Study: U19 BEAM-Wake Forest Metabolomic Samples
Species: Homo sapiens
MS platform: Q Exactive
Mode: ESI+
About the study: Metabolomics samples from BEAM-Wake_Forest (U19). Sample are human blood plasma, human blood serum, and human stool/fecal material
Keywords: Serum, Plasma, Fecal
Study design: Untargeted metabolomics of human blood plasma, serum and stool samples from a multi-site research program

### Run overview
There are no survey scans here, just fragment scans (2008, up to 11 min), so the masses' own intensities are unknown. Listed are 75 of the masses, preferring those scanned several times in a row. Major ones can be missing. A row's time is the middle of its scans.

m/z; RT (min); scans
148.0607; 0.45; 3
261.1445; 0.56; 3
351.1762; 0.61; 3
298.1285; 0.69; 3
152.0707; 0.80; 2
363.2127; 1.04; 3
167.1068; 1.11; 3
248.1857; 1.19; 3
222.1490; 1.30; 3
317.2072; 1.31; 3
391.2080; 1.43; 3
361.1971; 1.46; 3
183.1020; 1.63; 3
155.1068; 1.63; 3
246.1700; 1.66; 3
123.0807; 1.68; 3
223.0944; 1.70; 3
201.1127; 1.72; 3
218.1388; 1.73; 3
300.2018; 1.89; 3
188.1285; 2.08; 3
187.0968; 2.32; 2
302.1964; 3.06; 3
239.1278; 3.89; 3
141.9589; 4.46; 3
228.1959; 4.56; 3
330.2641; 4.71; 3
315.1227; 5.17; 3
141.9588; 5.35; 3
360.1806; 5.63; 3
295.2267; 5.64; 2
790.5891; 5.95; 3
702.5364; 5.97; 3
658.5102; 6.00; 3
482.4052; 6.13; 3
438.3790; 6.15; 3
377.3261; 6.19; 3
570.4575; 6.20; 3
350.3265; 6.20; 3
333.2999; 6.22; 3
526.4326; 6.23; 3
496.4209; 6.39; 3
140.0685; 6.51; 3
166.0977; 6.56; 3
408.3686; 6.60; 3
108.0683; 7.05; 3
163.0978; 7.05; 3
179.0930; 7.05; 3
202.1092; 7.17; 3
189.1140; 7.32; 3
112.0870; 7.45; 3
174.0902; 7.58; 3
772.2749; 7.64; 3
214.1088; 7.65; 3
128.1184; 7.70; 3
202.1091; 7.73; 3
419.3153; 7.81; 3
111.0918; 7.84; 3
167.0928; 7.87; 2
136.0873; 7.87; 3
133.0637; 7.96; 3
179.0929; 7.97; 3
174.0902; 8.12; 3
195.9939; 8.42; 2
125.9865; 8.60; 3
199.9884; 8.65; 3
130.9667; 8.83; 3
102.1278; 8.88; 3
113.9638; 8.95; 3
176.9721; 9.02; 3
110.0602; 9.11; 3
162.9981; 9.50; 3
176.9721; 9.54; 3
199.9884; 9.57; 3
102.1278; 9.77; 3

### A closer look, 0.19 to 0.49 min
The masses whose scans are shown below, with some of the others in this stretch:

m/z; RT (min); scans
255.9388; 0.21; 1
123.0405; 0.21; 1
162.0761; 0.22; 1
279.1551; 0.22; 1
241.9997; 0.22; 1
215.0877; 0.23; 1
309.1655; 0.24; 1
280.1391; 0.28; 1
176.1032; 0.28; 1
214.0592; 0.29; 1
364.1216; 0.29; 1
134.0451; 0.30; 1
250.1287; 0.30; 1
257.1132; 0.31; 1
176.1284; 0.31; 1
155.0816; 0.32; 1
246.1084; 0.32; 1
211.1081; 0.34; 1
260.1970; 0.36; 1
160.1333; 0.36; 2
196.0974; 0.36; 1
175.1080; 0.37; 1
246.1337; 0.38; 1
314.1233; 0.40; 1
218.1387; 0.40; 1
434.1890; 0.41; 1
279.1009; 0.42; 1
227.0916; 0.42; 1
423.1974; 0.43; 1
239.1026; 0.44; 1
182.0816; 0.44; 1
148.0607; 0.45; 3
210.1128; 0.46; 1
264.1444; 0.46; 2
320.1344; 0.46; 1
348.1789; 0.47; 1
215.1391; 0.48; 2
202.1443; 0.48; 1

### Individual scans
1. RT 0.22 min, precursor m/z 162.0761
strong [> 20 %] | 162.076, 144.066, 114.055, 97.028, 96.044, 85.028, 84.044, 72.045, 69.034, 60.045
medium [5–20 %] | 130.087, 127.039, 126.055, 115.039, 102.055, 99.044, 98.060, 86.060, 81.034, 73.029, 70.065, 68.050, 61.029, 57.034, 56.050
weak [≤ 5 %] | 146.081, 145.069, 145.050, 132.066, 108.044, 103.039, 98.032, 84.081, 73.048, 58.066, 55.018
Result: The ion is C6H12NO4+.
Peak formulas, by exact mass:
55.018 C3H3O+ loss of C3H9NO3
56.050 C3H6N+ loss of C3H6O4
57.034 C3H5O+ loss of C3H7NO3
58.066 C3H8N+ loss of C3H4O4
60.045 C2H6NO+ loss of C4H6O3
61.029 C2H5O2+ loss of C4H7NO2
68.050 C4H6N+ loss of C2H6O4
69.034 C4H5O+ loss of C2H7NO3
70.065 C4H8N+ loss of C2H4O4
72.045 C3H6NO+ loss of C3H6O3
73.029 C3H5O2+ loss of C3H7NO2
81.034 C5H5O+
84.044 C4H6NO+ loss of C2H6O3
85.028 C4H5O2+ loss of C2H7NO2
86.060 C4H8NO+ loss of C2H4O3
96.044 C5H6NO+
97.028 C5H5O2+
98.060 C5H8NO+ loss of CH2O2 + H2O
99.044 C5H7O2+ loss of CH5NO2
102.055 C4H8NO2+ loss of C2H4O2
103.039 C4H7O3+ loss of C2H5NO
114.055 C5H8NO2+ loss of CH4O2
115.039 C5H7O3+ loss of CH5NO
126.055 C6H8NO2+ loss of 2 H2O
127.039 C6H7O3+ loss of H2O + NH3
144.066 C6H10NO3+ loss of H2O
162.076 C6H12NO4+ (precursor)

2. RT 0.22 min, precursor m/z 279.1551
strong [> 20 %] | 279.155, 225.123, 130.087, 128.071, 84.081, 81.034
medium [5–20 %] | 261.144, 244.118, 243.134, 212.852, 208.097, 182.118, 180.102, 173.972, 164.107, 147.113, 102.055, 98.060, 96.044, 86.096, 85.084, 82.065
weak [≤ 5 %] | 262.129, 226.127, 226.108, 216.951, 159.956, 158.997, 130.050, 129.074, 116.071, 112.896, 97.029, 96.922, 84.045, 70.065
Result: C11H23N2O6+; most likely C11H22N2O6 as [M+H]+. No structure assigned. Likely class: Carboxylic acids and derivatives.
Chance of each structure for C11H22N2O6 [M+H]+:
NC(CCCCNCC(=O)C(O)C(O)CO)C(=O)O, p=0.40
NC(CCCCNCC1(O)OCC(O)C1O)C(=O)O, p=0.23
not listed, p=0.37
Peak formulas, by exact mass:
81.034 C5H5O+
82.065 C5H8N+ loss of C6H15NO6
84.081 C5H10N+ loss of C6H13NO6
86.096 C5H12N+ loss of C6H11NO6
96.044 C5H6NO+
97.029 C5H5O2+
98.060 C5H8NO+ loss of C6H15NO5
102.055 C4H8NO2+ loss of C7H15NO4
128.071 C6H10NO2+ loss of C5H13NO4
130.087 C6H12NO2+ loss of C5H11NO4
147.113 C6H15N2O2+ loss of C5H8O4
164.107 C10H14NO+
180.102 C10H14NO2+
182.118 C10H16NO2+
208.097 C11H14NO3+
225.123 C11H17N2O3+ loss of 3 H2O
226.108 C11H16NO4+ loss of 2 H2O + NH3
243.134 C11H19N2O4+ loss of 2 H2O
244.118 C11H18NO5+ loss of H2O + NH3
261.144 C11H21N2O5+ loss of H2O
262.129 C11H20NO6+ loss of NH3
279.155 C11H23N2O6+ (precursor)

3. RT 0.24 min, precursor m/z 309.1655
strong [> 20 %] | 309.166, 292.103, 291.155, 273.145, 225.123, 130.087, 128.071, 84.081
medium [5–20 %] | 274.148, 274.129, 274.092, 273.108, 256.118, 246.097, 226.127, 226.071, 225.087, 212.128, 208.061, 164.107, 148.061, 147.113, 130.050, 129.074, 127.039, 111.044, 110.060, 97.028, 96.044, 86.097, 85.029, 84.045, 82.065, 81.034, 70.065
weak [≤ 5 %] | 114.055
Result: C12H24N2O7, [M+H]+: fructosyl-lysine or an isomer (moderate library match). OC(C(=O)CNCCCCC(N)C(=O)O)C(O)C(O)CO. Compound class: Organic acids and derivatives > Carboxylic acids and derivatives.
Peak formulas, by exact mass:
81.034 C5H5O+
82.065 C5H8N+
84.081 C5H10N+
85.029 C4H5O2+
86.097 C5H12N+
96.044 C5H6NO+
110.060 C6H8NO+
111.044 C6H7O2+
128.071 C6H10NO2+ loss of C6H15NO5
130.087 C6H12NO2+ loss of C6H13NO5
147.113 C6H15N2O2+ loss of C6H10O5
164.107 C10H14NO+
212.128 C11H18NO3+
225.123 C11H17N2O3+
256.118 C12H18NO5+ loss of 2 H2O + NH3
273.145 C12H21N2O5+ loss of 2 H2O
291.155 C12H23N2O6+ loss of H2O
309.166 C12H25N2O7+ (precursor)

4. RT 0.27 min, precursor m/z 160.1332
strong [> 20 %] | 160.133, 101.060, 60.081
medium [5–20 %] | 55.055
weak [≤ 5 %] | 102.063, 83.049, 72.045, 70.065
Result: The ion is C8H18NO2+.
Peak formulas, by exact mass:
55.055 C4H7+ loss of C4H11NO2
60.081 C3H10N+ loss of C5H8O2
83.049 C5H7O+
101.060 C5H9O2+ loss of C3H9N
160.133 C8H18NO2+ (precursor)

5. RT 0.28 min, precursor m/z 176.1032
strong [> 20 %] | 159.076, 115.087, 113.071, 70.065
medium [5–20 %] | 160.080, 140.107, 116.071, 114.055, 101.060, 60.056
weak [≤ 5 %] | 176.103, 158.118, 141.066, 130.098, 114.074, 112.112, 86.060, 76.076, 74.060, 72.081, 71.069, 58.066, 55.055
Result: Neutral formula C6H13N3O3 ([M+H]+); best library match Citrulline, SMILES NC(=O)NCCCC(N)C(=O)O. Belongs to Organic acids and derivatives > Carboxylic acids and derivatives.
Peak formulas, by exact mass:
70.065 C4H8N+ loss of C2H6N2O3
86.060 C4H8NO+ loss of C2H6N2O2
113.071 C5H9N2O+ loss of CH5NO2
114.055 C5H8NO2+ loss of CH6N2O
115.087 C5H11N2O+ loss of CH3NO2
116.071 C5H10NO2+ from *CCCC(N)C(=O)O
130.098 C5H12N3O+ loss of CH2O2
141.066 C6H9N2O2+ loss of H2O + NH3
159.076 C6H11N2O3+ loss of NH3
176.103 C6H14N3O3+ (precursor)

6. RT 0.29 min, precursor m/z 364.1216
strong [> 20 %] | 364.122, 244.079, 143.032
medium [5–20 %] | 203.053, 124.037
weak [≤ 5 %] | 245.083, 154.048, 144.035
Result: C12H23NNaO10+; most likely C12H23NO10 as [M+Na]+. No structure assigned.
Peak formulas, by exact mass:
124.037 C4H7NNaO2+
143.032 C4H8NaO4+
203.053 C6H12NaO6+ loss of C6H11NO4
244.079 C8H15NNaO6+ loss of C4H8O4
364.122 C12H23NNaO10+ (precursor)

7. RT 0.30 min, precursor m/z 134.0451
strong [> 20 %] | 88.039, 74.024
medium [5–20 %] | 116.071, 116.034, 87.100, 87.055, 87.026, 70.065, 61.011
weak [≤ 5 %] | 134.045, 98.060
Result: C4H7NO4, seen as [M+H]+; assigned to Aspartic acid, NC(CC(=O)O)C(=O)O. Likely class: Carboxylic acids and derivatives.
Chance of each structure for C4H7NO4 [M+H]+:
Aspartic acid, NC(CC(=O)O)C(=O)O, p=0.95
not listed, p=0.05
Peak formulas, by exact mass:
74.024 C2H4NO2+ loss of C2H4O2
88.039 C3H6NO2+ loss of CH2O2
116.034 C4H6NO3+ loss of H2O
134.045 C4H8NO4+ (precursor)

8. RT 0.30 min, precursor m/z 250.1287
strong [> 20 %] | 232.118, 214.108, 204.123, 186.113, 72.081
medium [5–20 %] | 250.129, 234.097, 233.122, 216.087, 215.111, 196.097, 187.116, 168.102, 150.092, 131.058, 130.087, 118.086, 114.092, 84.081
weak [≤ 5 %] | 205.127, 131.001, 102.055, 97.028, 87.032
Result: C10H20NO6+; most likely C10H19NO6 as [M+H]+. No structure assigned. Likely class: Carboxylic acids and derivatives.
Chance of each structure for C10H19NO6 [M+H]+:
CC(C)C(NCC1(O)OCC(O)C1O)C(=O)O (in silico), p=0.14
CC(C)C(NCC(=O)C(O)C(O)CO)C(=O)O, p=0.13
O=C(O)CCCCNCC1(O)OCC(O)C1O, p=0.04
not listed, p=0.69
Peak formulas, by exact mass:
72.081 C4H10N+ loss of C6H10O6
84.081 C5H10N+ loss of C5H10O6
114.092 C6H12NO+ loss of C4H8O5
118.086 C5H12NO2+ loss of C5H8O4
130.087 C6H12NO2+ loss of C4H8O4
150.092 C9H12NO+
168.102 C9H14NO2+
186.113 C9H16NO3+ loss of CH2O2 + H2O
196.097 C10H14NO3+ loss of 3 H2O
204.123 C9H18NO4+ loss of CH2O2
214.108 C10H16NO4+ loss of 2 H2O
216.087 C9H14NO5+
232.118 C10H18NO5+ loss of H2O
234.097 C9H16NO6+ loss of CH4
250.129 C10H20NO6+ (precursor)

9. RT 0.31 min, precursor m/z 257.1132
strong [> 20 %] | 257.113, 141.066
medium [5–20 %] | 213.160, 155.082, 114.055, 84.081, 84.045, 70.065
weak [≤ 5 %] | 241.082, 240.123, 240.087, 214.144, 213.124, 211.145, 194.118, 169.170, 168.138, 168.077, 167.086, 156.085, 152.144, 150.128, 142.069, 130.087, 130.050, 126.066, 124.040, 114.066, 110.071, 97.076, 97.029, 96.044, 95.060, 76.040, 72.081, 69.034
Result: C11H17N2O5+; most likely C11H16N2O5 as [M+H]+. No structure assigned.
Peak formulas, by exact mass:
69.034 C4H5O+ loss of C7H12N2O4
70.065 C4H8N+ loss of C7H9NO5
76.040 C2H6NO2+ loss of C9H11NO3
84.045 C4H6NO+ loss of C7H11NO4
84.081 C5H10N+ loss of C6H7NO5
95.060 C5H7N2+ loss of C6H10O5
96.044 C5H6NO+ loss of C6H11NO4
97.029 C5H5O2+ loss of C6H12N2O3
114.055 C5H8NO2+ loss of C6H9NO3
124.040 C6H6NO2+ loss of C5H11NO3
130.050 C5H8NO3+ loss of C6H9NO2
130.087 C6H12NO2+ loss of C5H5NO3
141.066 C6H9N2O2+ loss of C5H8O3
150.128 C10H16N+ loss of CHNO5
155.082 C7H11N2O2+ loss of C4H6O3
213.124 C10H17N2O3+ loss of CO2
240.087 C11H14NO5+ loss of NH3
241.082 C10H13N2O5+ loss of CH4
257.113 C11H17N2O5+ (precursor)

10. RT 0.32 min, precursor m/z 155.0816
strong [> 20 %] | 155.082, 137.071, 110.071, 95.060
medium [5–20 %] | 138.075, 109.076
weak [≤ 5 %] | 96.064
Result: C7H11N2O2+; most likely C7H10N2O2 as [M+H]+. No structure assigned.
Chance of each structure for C7H10N2O2 [M+H]+:
3-(1-methylimidazol-4-yl)propanoic acid, Cn1cnc(CCC(=O)O)c1, p=0.13
not listed, p=0.87
Peak formulas, by exact mass:
95.060 C5H7N2+ loss of C2H4O2
109.076 C6H9N2+ loss of CH2O2
137.071 C7H9N2O+ loss of H2O
155.082 C7H11N2O2+ (precursor)

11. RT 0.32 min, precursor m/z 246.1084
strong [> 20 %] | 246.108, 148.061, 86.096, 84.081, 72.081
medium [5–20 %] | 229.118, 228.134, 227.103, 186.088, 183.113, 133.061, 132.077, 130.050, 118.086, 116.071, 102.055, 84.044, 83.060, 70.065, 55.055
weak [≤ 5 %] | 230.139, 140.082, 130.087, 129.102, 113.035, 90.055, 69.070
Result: The ion is C9H16N3O5+.
Peak formulas, by exact mass:
55.055 C4H7+ loss of C5H9N3O5
69.070 C5H9+ loss of C4H7N3O5
70.065 C4H8N+ loss of C5H8N2O5
72.081 C4H10N+ loss of C5H6N2O5
83.060 C4H7N2+ loss of C5H9NO5
84.044 C4H6NO+ loss of C5H10N2O4
84.081 C5H10N+ loss of C4H6N2O5
86.096 C5H12N+ loss of C4H4N2O5
90.055 C3H8NO2+ loss of C6H8N2O3
102.055 C4H8NO2+ loss of C5H8N2O3
116.071 C5H10NO2+ loss of C4H6N2O3
118.086 C5H12NO2+ loss of C4H4N2O3
130.050 C5H8NO3+ loss of C4H8N2O2
130.087 C6H12NO2+ loss of C3H4N2O3
132.077 C4H10N3O2+ loss of C5H6O3
133.061 C4H9N2O3+ loss of C5H7NO2
148.061 C5H10NO4+ loss of C4H6N2O
186.088 C7H12N3O3+ loss of C2H4O2
246.108 C9H16N3O5+ (precursor)

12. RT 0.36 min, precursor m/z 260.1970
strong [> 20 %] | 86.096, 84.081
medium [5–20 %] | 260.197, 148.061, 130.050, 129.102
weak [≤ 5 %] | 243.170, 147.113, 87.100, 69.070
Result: C12H26N3O3+; most likely C12H25N3O3 as [M+H]+. No structure assigned.
Chance of each structure for C12H25N3O3 [M+H]+:
isoleucyl-lysine, CCC(C)C(N)C(=O)NC(CCCCN)C(=O)O, p=0.17
leucyllysine, CC(C)CC(N)C(=O)NC(CCCCN)C(=O)O, p=0.10
H-Lys-Leu-OH, CC(C)CC(NC(=O)C(N)CCCCN)C(=O)O, p=0.04
Lysyl-Isoleucine, CCC(C)C(NC(=O)C(N)CCCCN)C(=O)O, p=0.04
not listed, p=0.65
Peak formulas, by exact mass:
84.081 C5H10N+ loss of C7H16N2O3
86.096 C5H12N+ loss of C7H14N2O3
129.102 C6H13N2O+ loss of C6H13NO2
130.050 C5H8NO3+ loss of C7H18N2
260.197 C12H26N3O3+ (precursor)

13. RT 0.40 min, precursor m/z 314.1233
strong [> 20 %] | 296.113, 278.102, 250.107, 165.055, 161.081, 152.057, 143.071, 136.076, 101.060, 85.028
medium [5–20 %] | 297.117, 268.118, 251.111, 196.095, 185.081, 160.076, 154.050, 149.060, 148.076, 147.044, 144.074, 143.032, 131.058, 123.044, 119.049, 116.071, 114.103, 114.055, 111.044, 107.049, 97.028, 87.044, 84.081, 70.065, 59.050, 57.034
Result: C14H20NO7+; most likely C14H19NO7 as [M+H]+. No structure assigned.
Peak formulas, by exact mass:
57.034 C3H5O+
59.050 C3H7O+
70.065 C4H8N+
84.081 C5H10N+
85.028 C4H5O2+
87.044 C4H7O2+
97.028 C5H5O2+
101.060 C5H9O2+
107.049 C7H7O+
111.044 C6H7O2+
114.055 C5H8NO2+
116.071 C5H10NO2+ loss of C9H10O5
119.049 C8H7O+ loss of C6H13NO6
123.044 C7H7O2+ loss of C7H13NO5
136.076 C8H10NO+ loss of C6H10O6
143.071 C7H11O3+ loss of C7H9NO4
147.044 C9H7O2+ loss of C5H13NO5
148.076 C9H10NO+ loss of C5H10O6
149.060 C9H9O2+ loss of C5H11NO5
154.050 C7H8NO3+ loss of C7H12O4
160.076 C10H10NO+ loss of C4H10O6
161.081 C7H13O4+ loss of C7H7NO3
165.055 C9H9O3+ loss of C5H11NO4
185.081 C9H13O4+ loss of C5H7NO3
250.107 C13H16NO4+ loss of CH2O2 + H2O
268.118 C13H18NO5+ loss of CH2O2
278.102 C14H16NO5+ loss of 2 H2O
296.113 C14H18NO6+ loss of H2O

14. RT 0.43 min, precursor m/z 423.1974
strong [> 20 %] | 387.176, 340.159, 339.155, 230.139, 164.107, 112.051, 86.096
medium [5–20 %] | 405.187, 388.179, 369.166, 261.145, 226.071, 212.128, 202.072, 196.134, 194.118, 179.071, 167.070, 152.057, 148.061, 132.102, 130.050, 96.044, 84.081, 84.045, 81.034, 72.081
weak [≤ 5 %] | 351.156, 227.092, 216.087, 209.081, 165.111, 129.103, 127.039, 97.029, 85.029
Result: C17H31N2O10+; most likely C17H30N2O10 as [M+H]+. No structure assigned. Likely class: Carboxylic acids and derivatives.
Chance of each structure for C17H30N2O10 [M+H]+:
N-Fructosyl isoleucylglutamate, CCC(C)C(NCC1(O)OCC(O)C(O)C1O)C(=O)NC(CCC(=O)O)C(=O)O, p=0.14
CC(C)CC(NCC(=O)C(O)C(O)C(O)CO)C(=O)NC(CCC(=O)O)C(=O)O (in silico), p=0.10
not listed, p=0.76
Peak formulas, by exact mass:
72.081 C4H10N+
81.034 C5H5O+
84.045 C4H6NO+
84.081 C5H10N+
85.029 C4H5O2+
86.096 C5H12N+
96.044 C5H6NO+
97.029 C5H5O2+
127.039 C6H7O3+
129.103 C6H13N2O+
130.050 C5H8NO3+
132.102 C6H14NO2+
148.061 C5H10NO4+
164.107 C10H14NO+
167.070 C9H11O3+
179.071 C10H11O3+
194.118 C11H16NO2+
196.134 C11H18NO2+
202.072 C8H12NO5+
209.081 C11H13O4+
212.128 C11H18NO3+
226.071 C10H12NO5+
227.092 C11H15O5+ loss of C6H16N2O5
230.139 C11H20NO4+ loss of C6H11NO6
261.145 C11H21N2O5+ loss of C6H10O5
339.155 C16H23N2O6+
351.156 C17H23N2O6+
369.166 C17H25N2O7+ loss of 3 H2O
387.176 C17H27N2O8+ loss of 2 H2O
405.187 C17H29N2O9+ loss of H2O

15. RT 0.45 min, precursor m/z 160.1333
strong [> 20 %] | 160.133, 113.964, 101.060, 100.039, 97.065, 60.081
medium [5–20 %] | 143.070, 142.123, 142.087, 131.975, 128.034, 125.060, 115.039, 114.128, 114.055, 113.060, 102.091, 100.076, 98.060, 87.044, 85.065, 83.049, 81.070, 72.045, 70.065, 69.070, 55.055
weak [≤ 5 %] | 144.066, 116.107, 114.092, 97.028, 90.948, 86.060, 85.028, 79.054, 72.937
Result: The ion is C8H18NO2+.
Peak formulas, by exact mass:
55.055 C4H7+ loss of C4H11NO2
60.081 C3H10N+ loss of C5H8O2
69.070 C5H9+ loss of C3H9NO2
70.065 C4H8N+ loss of C4H10O2
72.045 C3H6NO+ loss of C5H12O
79.054 C6H7+
81.070 C6H9+
83.049 C5H7O+
85.028 C4H5O2+
85.065 C5H9O+ loss of C3H9NO
86.060 C4H8NO+ loss of C4H10O
87.044 C4H7O2+ loss of C4H11N
97.065 C6H9O+
98.060 C5H8NO+
100.076 C5H10NO+ loss of C3H8O
101.060 C5H9O2+ loss of C3H9N
102.091 C5H12NO+ loss of C3H6O
114.092 C6H12NO+ loss of C2H6O
114.128 C7H16N+ loss of CH2O2
116.107 C6H14NO+ loss of C2H4O
142.123 C8H16NO+ loss of H2O
160.133 C8H18NO2+ (precursor)

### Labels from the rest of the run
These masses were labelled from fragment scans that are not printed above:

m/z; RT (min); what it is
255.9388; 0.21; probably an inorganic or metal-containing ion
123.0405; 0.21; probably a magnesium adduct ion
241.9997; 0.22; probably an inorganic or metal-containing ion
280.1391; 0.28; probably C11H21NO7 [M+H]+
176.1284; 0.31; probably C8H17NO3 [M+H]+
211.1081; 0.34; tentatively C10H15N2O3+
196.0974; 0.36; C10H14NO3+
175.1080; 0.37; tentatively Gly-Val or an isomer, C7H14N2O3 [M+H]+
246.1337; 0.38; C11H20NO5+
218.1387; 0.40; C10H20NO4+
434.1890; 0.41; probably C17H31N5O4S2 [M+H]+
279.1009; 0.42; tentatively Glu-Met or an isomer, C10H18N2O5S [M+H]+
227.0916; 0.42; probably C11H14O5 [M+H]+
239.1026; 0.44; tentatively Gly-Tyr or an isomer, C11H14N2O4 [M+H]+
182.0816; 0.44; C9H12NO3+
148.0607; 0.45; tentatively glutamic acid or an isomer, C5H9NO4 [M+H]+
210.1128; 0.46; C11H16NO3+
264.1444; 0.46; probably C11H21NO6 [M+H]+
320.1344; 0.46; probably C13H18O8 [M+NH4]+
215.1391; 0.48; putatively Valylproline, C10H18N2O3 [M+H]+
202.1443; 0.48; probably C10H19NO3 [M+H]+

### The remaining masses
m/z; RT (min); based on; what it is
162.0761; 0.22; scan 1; C6H12NO4+
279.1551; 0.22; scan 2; probably C11H22N2O6 [M+H]+
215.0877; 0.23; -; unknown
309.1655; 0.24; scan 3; tentatively fructosyl-lysine or an isomer, C12H24N2O7 [M+H]+
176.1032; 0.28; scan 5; putatively Citrulline, C6H13N3O3 [M+H]+
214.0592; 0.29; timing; probably [M+K]+ of the molecule that gives 176.1032 (putatively Citrulline)
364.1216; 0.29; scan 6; probably C12H23NO10 [M+Na]+
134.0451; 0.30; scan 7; Aspartic acid, C4H7NO4 [M+H]+
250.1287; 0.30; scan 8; probably C10H19NO6 [M+H]+
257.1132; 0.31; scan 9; probably C11H16N2O5 [M+H]+
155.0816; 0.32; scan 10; probably C7H10N2O2 [M+H]+
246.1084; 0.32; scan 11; C9H16N3O5+
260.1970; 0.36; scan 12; probably C12H25N3O3 [M+H]+
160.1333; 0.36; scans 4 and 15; C8H18NO2+
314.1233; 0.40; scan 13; probably C14H19NO7 [M+H]+
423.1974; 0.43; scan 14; probably C17H30N2O10 [M+H]+
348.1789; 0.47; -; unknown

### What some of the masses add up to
- At 0.28 min, 2 masses probably come from one molecule, putatively Citrulline (C6H13N3O3): 176.1032 [M+H]+ and 214.0592 [M+K]+.